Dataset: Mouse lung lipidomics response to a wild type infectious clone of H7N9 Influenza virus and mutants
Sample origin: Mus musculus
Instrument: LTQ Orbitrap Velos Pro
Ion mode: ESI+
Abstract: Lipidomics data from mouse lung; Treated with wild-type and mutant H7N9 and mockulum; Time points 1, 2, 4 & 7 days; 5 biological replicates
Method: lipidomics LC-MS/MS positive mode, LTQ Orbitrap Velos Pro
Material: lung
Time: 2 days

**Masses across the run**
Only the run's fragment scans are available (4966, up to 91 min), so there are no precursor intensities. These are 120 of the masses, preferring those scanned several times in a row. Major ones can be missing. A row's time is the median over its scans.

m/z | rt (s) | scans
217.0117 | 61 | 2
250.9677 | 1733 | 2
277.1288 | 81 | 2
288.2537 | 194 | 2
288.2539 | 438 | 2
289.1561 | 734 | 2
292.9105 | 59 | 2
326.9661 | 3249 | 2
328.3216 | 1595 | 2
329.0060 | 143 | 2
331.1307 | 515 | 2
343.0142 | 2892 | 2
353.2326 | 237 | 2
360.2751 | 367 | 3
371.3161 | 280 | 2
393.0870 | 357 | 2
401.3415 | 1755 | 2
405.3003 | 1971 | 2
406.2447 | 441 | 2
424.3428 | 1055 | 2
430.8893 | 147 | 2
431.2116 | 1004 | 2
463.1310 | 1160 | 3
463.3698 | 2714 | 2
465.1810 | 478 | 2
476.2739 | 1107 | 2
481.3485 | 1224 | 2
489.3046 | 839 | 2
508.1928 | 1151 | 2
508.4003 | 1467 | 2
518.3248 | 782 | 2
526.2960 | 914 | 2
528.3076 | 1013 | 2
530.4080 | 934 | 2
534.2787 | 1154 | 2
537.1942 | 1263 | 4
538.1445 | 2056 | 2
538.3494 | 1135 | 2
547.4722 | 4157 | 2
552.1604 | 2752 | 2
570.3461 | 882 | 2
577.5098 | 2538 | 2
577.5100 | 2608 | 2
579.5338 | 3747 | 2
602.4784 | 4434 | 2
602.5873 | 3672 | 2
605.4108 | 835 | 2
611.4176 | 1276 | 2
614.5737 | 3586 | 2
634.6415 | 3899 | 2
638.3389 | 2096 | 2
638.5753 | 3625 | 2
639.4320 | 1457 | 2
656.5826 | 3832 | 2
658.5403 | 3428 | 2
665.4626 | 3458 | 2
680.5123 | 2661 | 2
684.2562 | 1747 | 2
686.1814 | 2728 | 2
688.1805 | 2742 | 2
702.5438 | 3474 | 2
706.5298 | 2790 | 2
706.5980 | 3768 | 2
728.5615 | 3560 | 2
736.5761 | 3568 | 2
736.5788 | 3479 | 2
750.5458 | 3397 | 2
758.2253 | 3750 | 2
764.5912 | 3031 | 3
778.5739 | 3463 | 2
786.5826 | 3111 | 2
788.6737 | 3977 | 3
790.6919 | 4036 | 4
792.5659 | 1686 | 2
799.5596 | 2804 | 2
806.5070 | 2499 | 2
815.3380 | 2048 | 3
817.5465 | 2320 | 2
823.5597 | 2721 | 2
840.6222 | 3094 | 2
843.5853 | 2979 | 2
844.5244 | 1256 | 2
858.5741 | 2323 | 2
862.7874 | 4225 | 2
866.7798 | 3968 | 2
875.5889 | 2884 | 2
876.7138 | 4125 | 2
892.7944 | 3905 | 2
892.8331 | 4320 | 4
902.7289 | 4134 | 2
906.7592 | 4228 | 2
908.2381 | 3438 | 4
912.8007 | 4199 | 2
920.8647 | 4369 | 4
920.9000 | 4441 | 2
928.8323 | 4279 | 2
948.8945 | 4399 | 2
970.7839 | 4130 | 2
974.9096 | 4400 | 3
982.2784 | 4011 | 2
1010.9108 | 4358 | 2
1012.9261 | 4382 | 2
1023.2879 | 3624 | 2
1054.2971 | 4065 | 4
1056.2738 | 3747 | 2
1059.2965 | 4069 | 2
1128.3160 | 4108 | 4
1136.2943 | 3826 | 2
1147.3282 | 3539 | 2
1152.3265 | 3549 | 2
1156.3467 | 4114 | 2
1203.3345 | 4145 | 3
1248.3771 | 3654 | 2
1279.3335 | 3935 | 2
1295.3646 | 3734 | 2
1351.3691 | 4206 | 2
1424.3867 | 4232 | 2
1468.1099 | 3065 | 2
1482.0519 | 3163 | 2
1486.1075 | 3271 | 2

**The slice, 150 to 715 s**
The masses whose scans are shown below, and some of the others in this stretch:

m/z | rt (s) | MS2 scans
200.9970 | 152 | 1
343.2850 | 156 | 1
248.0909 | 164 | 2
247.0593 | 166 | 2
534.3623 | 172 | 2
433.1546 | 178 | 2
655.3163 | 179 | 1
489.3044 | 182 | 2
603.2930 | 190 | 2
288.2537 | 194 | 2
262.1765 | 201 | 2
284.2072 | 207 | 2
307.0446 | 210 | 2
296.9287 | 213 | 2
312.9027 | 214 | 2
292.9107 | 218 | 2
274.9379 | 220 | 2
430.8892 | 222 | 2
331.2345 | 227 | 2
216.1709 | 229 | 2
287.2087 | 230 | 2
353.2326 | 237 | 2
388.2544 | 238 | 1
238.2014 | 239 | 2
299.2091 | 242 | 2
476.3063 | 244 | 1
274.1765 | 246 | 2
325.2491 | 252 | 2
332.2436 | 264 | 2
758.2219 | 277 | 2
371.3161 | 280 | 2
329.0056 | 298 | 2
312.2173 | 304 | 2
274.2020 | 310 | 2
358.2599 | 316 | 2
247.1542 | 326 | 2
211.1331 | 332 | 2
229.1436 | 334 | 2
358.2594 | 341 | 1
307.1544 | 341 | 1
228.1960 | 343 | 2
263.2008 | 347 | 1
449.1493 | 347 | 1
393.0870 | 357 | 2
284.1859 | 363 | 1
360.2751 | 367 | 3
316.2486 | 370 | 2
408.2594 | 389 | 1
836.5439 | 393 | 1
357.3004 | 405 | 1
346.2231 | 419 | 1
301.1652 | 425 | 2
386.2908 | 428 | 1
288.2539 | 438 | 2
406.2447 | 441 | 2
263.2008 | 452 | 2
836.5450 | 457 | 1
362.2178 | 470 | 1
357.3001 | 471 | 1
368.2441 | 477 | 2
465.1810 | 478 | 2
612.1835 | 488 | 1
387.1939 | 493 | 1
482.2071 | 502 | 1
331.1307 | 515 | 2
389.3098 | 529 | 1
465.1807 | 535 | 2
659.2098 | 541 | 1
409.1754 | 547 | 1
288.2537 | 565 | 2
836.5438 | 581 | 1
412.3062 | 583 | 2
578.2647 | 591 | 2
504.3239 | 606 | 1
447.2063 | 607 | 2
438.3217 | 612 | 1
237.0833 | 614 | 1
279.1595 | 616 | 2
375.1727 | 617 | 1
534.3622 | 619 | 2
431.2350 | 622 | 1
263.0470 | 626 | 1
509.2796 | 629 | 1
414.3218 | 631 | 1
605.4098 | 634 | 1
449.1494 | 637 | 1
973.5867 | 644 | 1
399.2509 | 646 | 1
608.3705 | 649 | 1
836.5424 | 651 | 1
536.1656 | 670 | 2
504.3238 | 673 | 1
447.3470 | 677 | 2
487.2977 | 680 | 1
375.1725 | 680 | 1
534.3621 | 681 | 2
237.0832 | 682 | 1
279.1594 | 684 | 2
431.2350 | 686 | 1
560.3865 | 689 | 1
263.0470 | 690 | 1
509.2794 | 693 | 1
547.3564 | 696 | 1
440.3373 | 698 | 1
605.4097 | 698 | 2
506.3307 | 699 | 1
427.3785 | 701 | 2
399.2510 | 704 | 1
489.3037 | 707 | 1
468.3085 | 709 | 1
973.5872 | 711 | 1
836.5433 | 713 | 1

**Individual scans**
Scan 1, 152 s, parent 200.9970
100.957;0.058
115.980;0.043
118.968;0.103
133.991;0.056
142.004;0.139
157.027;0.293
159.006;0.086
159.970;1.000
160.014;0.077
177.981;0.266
Tentative formulas, best first: C6H5N2O4S+, score 0.24.

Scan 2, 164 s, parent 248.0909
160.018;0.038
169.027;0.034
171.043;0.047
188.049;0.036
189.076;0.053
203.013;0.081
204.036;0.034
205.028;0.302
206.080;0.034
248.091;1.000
Neutral losses: C2H2O to 206.080.

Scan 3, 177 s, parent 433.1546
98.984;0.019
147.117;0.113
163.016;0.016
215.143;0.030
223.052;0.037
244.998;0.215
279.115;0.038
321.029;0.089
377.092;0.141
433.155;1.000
Neutral losses: C4H8 to 377.092. Low-mass fragments fit 147.117 C11H15+. Tentative formulas, best first: C19H31O7P2+, score 0.15.

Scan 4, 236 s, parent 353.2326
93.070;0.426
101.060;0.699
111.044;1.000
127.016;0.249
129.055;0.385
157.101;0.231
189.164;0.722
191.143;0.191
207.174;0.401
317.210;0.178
Best ion formula, uncertain: C20H33O5+.

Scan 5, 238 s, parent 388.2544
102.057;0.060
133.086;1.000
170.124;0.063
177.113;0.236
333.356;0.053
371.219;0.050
[M+NH4]+ of C16H34O9; probably Octaethylene glycol, OCCOCCOCCOCCOCCOCCOCCOCCO or a near isomer. Likely class: Organooxygen compounds.
Possible structures for C16H34O9 [M+NH4]+ (probability):
  Octaethylene glycol, OCCOCCOCCOCCOCCOCCOCCOCCO 44%
  none of these 56%

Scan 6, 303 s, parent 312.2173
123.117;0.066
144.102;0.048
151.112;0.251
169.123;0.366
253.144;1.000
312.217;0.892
Ion formula C17H30NO4+; adduct and structure open. Likely class: Fatty Acyls.

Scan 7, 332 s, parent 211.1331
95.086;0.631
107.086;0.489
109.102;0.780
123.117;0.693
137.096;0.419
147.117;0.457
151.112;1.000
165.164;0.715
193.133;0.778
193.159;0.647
Ion formula C12H19O3+; adduct and structure open.

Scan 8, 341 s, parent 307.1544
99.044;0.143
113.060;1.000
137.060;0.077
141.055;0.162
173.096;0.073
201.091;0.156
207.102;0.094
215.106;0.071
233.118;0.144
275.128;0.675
Best ion formula, uncertain: C17H23O5+.

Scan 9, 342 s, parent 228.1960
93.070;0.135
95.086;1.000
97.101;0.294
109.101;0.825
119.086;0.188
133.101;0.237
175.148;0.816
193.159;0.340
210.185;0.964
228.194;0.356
Ion formula C13H26NO2+; adduct and structure open. Likely class: Fatty Acyls.

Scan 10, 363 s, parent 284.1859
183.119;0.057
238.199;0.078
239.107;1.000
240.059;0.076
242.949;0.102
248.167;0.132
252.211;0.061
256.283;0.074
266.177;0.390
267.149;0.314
Best ion formula, uncertain: C15H26NO4+. Much of the strong signal is not assigned to this ion.

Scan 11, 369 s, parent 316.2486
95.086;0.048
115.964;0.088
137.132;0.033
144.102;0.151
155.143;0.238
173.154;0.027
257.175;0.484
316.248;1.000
Ion formula C17H34NO4+; adduct and structure open. Likely class: Fatty Acyls.

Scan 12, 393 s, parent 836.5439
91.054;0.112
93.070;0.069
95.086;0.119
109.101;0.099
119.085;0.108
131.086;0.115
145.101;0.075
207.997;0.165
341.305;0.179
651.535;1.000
PS 40:6, C46H78NO10P, [M+H]+; phosphatidylserine by its class-specific fragments. Sum composition; the individual chains are not resolved.

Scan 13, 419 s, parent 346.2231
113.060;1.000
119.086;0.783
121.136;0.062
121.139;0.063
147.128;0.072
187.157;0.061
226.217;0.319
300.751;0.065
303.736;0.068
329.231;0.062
Low-mass fragments fit 119.086 C9H11+, 113.060 C6H9O2+. Tentative formulas, best first: C17H32NO6+, score 0.41.

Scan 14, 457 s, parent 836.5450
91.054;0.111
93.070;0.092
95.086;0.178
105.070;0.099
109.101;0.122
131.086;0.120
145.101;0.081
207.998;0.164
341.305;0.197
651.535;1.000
Lipid: PS 40:6 (C46H78NO10P, [M+H]+).

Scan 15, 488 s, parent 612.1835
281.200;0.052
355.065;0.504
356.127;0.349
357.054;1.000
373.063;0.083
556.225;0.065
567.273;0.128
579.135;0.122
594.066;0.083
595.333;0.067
Tentative formulas, best first: C27H35NO13P+, score 0.11.

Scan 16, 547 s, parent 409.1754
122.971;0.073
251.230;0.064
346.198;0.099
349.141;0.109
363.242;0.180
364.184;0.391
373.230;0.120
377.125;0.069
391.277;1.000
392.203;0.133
Best ion formula, uncertain: C23H25N2O5+.

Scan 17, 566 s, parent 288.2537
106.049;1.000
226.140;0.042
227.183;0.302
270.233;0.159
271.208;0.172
Ion formula C16H34NO3+; adduct and structure open.

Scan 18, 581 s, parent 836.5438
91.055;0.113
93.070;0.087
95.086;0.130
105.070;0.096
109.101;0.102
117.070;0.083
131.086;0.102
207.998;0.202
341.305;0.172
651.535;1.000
PS 40:6, C46H78NO10P, [M+H]+; phosphatidylserine by its class-specific fragments. Sum composition; the individual chains are not resolved.

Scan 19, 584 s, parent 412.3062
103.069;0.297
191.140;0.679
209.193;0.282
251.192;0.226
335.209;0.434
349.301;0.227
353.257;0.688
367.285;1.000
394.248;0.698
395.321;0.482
Neutral losses: CH3NO to 367.285. Best ion formula, uncertain: C23H42NO5+.

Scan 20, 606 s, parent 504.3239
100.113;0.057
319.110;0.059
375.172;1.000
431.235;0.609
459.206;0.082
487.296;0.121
Best ion formula, uncertain: C29H47NO4P+.
Possible structures for C29H43O4P [M+NH4]+ (probability):
  CC(C)(C)c1cc2c(c(C(C)(C)C)c1)OP(=O)(O)Oc1c(cc(C(C)(C)C)cc1C(C)(C)C)C2 46%
  none of these 54%

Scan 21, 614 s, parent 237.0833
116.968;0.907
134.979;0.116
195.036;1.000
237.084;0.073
Likely inorganic or metal-containing ion.

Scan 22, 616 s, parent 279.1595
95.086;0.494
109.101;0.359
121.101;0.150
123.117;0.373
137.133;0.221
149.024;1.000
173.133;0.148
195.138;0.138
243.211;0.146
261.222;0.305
C16H23O4+; most likely C16H22O4 as [M+H]+. No structure assigned.

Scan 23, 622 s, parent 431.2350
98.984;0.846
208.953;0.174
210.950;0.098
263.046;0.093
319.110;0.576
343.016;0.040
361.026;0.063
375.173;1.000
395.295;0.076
Neutral losses: C4H8 to 375.173. Tentative formulas, best first: C25H36O4P+, score 0.17.

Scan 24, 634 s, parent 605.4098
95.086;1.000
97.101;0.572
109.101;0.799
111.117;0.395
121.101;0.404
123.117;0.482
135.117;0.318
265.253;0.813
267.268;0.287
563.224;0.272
Low-mass fragments fit 123.117 C9H15+, 121.101 C9H13+, 109.101 C8H13+, 97.101 C7H13+, 95.086 C7H11+.

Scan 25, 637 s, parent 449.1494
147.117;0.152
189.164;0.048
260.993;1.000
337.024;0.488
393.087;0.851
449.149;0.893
Neutral losses: C4H8 to 393.087. Low-mass fragments fit 147.117 C11H15+. Tentative formulas, best first: C20H25N4O6S+, score 0.33.

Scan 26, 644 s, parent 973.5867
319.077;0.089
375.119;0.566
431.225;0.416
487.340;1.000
Best ion formula, uncertain: C58H87O8P2+. This ion alone may not settle the call.

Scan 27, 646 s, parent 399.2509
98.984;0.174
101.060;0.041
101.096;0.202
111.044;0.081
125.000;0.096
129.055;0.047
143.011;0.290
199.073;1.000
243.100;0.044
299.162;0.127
[M+H]+ of C18H39O7P. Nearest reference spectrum Tri(butoxyethyl)phosphate, C(CC)COCCOP(=O)(OCCOCCCC)OCCOCCCC; the fit is partial, so an isomer is as likely.

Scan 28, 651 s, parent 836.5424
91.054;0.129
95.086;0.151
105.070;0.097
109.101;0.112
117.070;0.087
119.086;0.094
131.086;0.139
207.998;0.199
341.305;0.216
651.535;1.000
Lipid: PS 40:6 (C46H78NO10P, [M+H]+).

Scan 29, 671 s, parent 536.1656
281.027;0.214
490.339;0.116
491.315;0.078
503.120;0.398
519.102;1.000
Likely siloxane background ion. A better scan would help confirm this.

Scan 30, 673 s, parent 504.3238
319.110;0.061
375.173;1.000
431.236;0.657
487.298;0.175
Neutral losses: NH3 to 487.298. Best ion formula, uncertain: C29H47NO4P+.
Possible structures for C29H43O4P [M+NH4]+ (probability):
  CC(C)(C)c1cc2c(c(C(C)(C)C)c1)OP(=O)(O)Oc1c(cc(C(C)(C)C)cc1C(C)(C)C)C2 46%
  none of these 54%

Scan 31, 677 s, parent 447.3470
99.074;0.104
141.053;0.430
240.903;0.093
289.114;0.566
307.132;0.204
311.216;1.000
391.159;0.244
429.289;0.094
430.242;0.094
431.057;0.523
Best ion formula, uncertain: C28H47O4+. Much of the strong signal is not assigned to this ion.

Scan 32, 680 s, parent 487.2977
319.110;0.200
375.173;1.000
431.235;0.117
C29H44O4P+; most likely C29H43O4P as [M+H]+. No structure assigned. Likely class: Organic phosphoric acids and derivatives.
Possible structures for C29H43O4P [M+H]+ (probability):
  CC(C)(C)c1cc2c(c(C(C)(C)C)c1)OP(=O)(O)Oc1c(cc(C(C)(C)C)cc1C(C)(C)C)C2 52%
  CC(C)(C)c1ccc2c(C(C)(C)C)c1Cc1c(C(C)(C)C)ccc(c1C(C)(C)C)OP(=O)(O)O2 4%
  COP1(=O)Oc2c(cc(C(C)(C)C)cc2C(C)(C)C)-c2cc(C(C)(C)C)cc(C(C)(C)C)c2O1 4%
  CC(C)(C)c1cc2c(c(C(C)(C)C)c1)Cc1c(cc(C(C)(C)C)cc1C(C)(C)C)OP(=O)(O)O2 4%
  none of these 36%

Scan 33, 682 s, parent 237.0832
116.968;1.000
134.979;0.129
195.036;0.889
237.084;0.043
Likely inorganic or metal-containing ion.

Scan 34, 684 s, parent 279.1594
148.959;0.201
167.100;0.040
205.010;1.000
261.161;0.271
Ion formula C16H23O4+; adduct and structure open. A better scan would help confirm this. Much of the strong signal is not assigned to this ion.

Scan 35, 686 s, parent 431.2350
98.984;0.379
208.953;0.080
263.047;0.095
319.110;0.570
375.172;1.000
Neutral losses: C4H8 to 375.172. Tentative formulas, best first: C25H36O4P+, score 0.32.

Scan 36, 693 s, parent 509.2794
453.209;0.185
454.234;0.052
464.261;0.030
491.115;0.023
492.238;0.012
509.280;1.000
Best ion formula, uncertain: C29H43NaO4P+. This ion alone may not settle the call.

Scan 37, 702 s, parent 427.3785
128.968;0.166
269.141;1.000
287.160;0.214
Ion formula C26H51O4+; adduct and structure open. A better scan would help confirm this. Much of the strong signal is not assigned to this ion.

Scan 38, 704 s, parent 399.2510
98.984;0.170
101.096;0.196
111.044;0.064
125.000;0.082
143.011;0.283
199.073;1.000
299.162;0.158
Formula C18H39O7P, ion [M+H]+. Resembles Tri(butoxyethyl)phosphate (CCCCOCCOP(=O)(OCCOCCCC)OCCOCCCC) but not peak for peak; possibly an isomer.

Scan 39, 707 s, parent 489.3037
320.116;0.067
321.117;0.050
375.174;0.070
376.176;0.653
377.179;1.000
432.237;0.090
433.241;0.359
Neutral losses: C4H8 to 433.241. Best ion formula, uncertain: C29H44O4P+. The selected precursor is its M+2 isotope peak.

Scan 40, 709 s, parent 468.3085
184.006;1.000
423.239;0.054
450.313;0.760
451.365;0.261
Best ion formula, uncertain: C22H47NO7P+. Much of the strong signal is not assigned to this ion.

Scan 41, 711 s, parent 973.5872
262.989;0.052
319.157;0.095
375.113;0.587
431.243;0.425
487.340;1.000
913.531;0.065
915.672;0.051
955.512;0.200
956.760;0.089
Best ion formula, uncertain: C58H87O8P2+. This ion alone may not settle the call.

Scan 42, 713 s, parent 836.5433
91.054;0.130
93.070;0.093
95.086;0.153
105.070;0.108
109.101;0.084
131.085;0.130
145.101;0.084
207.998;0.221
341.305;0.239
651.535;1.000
Fragments are those of a phosphatidylserine. Mass fits PS 40:6, C46H78NO10P, as [M+H]+.

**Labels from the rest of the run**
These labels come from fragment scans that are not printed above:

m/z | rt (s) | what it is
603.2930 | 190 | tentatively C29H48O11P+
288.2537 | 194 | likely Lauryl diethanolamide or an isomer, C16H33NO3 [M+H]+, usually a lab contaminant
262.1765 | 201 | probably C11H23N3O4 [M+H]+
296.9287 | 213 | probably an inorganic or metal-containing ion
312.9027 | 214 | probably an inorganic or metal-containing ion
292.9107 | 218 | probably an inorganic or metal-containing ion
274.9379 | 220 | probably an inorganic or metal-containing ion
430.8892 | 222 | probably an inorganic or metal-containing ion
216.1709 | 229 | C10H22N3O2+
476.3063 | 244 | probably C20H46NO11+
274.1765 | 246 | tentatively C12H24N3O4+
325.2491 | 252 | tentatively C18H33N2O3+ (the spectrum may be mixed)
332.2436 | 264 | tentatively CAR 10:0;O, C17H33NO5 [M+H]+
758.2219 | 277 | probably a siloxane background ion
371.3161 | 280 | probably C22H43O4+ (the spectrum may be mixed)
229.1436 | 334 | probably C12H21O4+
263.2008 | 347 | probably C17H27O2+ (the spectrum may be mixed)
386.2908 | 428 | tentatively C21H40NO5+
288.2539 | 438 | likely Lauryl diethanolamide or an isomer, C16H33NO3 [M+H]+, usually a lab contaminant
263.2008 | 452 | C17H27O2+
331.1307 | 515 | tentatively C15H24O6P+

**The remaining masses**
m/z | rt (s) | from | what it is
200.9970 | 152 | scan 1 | unlabelled
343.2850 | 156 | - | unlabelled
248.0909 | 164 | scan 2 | unlabelled
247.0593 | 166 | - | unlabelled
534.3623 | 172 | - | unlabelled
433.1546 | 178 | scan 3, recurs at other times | unlabelled (perhaps background, or a peak's tail)
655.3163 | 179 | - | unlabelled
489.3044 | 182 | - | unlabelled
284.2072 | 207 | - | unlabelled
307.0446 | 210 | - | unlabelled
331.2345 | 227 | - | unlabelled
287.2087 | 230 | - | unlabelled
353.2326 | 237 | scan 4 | tentatively C20H33O5+
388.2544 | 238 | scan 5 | likely Octaethylene glycol or an isomer, C16H34O9 [M+NH4]+, usually a lab contaminant
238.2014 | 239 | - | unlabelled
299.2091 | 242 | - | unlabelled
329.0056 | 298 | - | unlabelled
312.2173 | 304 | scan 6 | C17H30NO4+
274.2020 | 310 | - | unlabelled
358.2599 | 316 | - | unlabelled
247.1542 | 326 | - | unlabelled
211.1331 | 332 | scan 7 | C12H19O3+
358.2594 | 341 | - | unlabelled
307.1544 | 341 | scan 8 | tentatively C17H23O5+
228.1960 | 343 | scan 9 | C13H26NO2+
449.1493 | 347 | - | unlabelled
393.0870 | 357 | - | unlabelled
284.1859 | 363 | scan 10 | tentatively C15H26NO4+ (the spectrum may be mixed)
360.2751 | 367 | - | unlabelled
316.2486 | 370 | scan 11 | C17H34NO4+
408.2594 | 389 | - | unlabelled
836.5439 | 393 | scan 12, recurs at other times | PS 40:6, C46H78NO10P [M+H]+ (perhaps background, or a peak's tail)
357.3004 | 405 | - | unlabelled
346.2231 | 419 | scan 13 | unlabelled
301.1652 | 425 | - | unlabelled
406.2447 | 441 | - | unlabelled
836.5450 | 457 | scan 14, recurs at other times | PS 40:6, C46H78NO10P [M+H]+ (perhaps background, or a peak's tail)
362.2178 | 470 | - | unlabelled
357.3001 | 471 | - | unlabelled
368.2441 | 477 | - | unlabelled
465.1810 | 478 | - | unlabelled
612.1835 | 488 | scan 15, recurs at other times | unlabelled (perhaps background, or a peak's tail)
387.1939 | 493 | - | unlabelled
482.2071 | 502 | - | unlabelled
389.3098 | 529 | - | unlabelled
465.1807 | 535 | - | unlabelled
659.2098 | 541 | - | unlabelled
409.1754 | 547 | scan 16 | tentatively C23H25N2O5+
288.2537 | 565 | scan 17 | C16H34NO3+
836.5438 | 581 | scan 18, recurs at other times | PS 40:6, C46H78NO10P [M+H]+ (perhaps background, or a peak's tail)
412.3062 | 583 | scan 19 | tentatively C23H42NO5+
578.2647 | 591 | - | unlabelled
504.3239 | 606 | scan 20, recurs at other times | tentatively C29H47NO4P+ (perhaps background, or a peak's tail)
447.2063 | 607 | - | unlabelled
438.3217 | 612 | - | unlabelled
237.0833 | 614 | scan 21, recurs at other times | probably an inorganic or metal-containing ion (perhaps background, or a peak's tail)
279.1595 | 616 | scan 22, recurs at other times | probably C16H22O4 [M+H]+ (perhaps background, or a peak's tail)
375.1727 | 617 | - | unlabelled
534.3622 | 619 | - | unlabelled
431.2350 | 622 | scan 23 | unlabelled
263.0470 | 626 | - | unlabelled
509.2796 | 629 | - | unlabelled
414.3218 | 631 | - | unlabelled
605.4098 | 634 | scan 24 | unlabelled
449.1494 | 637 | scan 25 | unlabelled
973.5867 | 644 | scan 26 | tentatively C58H87O8P2+
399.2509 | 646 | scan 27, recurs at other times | tentatively Tri(butoxyethyl)phosphate or an isomer, C18H39O7P [M+H]+, usually a lab contaminant (perhaps background, or a peak's tail)
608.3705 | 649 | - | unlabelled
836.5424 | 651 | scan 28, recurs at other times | PS 40:6, C46H78NO10P [M+H]+ (perhaps background, or a peak's tail)
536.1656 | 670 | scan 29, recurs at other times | probably a siloxane background ion (perhaps background, or a peak's tail)
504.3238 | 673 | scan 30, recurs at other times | tentatively C29H47NO4P+ (perhaps background, or a peak's tail)
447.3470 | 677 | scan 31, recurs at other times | tentatively C28H47O4+ (the spectrum may be mixed) (perhaps background, or a peak's tail)
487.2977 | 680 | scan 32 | probably C29H43O4P [M+H]+
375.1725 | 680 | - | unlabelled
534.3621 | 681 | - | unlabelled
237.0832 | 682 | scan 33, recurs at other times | probably an inorganic or metal-containing ion (perhaps background, or a peak's tail)
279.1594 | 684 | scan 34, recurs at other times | probably C16H23O4+ (the spectrum may be mixed) (perhaps background, or a peak's tail)
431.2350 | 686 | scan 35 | unlabelled
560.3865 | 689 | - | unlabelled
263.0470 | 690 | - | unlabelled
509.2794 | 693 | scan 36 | tentatively C29H43NaO4P+
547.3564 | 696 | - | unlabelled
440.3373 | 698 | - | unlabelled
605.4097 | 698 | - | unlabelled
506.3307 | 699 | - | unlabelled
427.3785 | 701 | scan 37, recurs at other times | probably C26H51O4+ (the spectrum may be mixed) (perhaps background, or a peak's tail)
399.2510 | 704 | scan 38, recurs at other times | tentatively Tri(butoxyethyl)phosphate or an isomer, C18H39O7P [M+H]+, usually a lab contaminant (perhaps background, or a peak's tail)
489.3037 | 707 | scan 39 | perhaps an isotope peak of C29H44O4P+
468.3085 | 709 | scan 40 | tentatively C22H47NO7P+ (the spectrum may be mixed)
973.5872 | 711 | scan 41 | tentatively C58H87O8P2+
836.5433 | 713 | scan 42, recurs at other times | PS 40:6, C46H78NO10P [M+H]+ (perhaps background, or a peak's tail)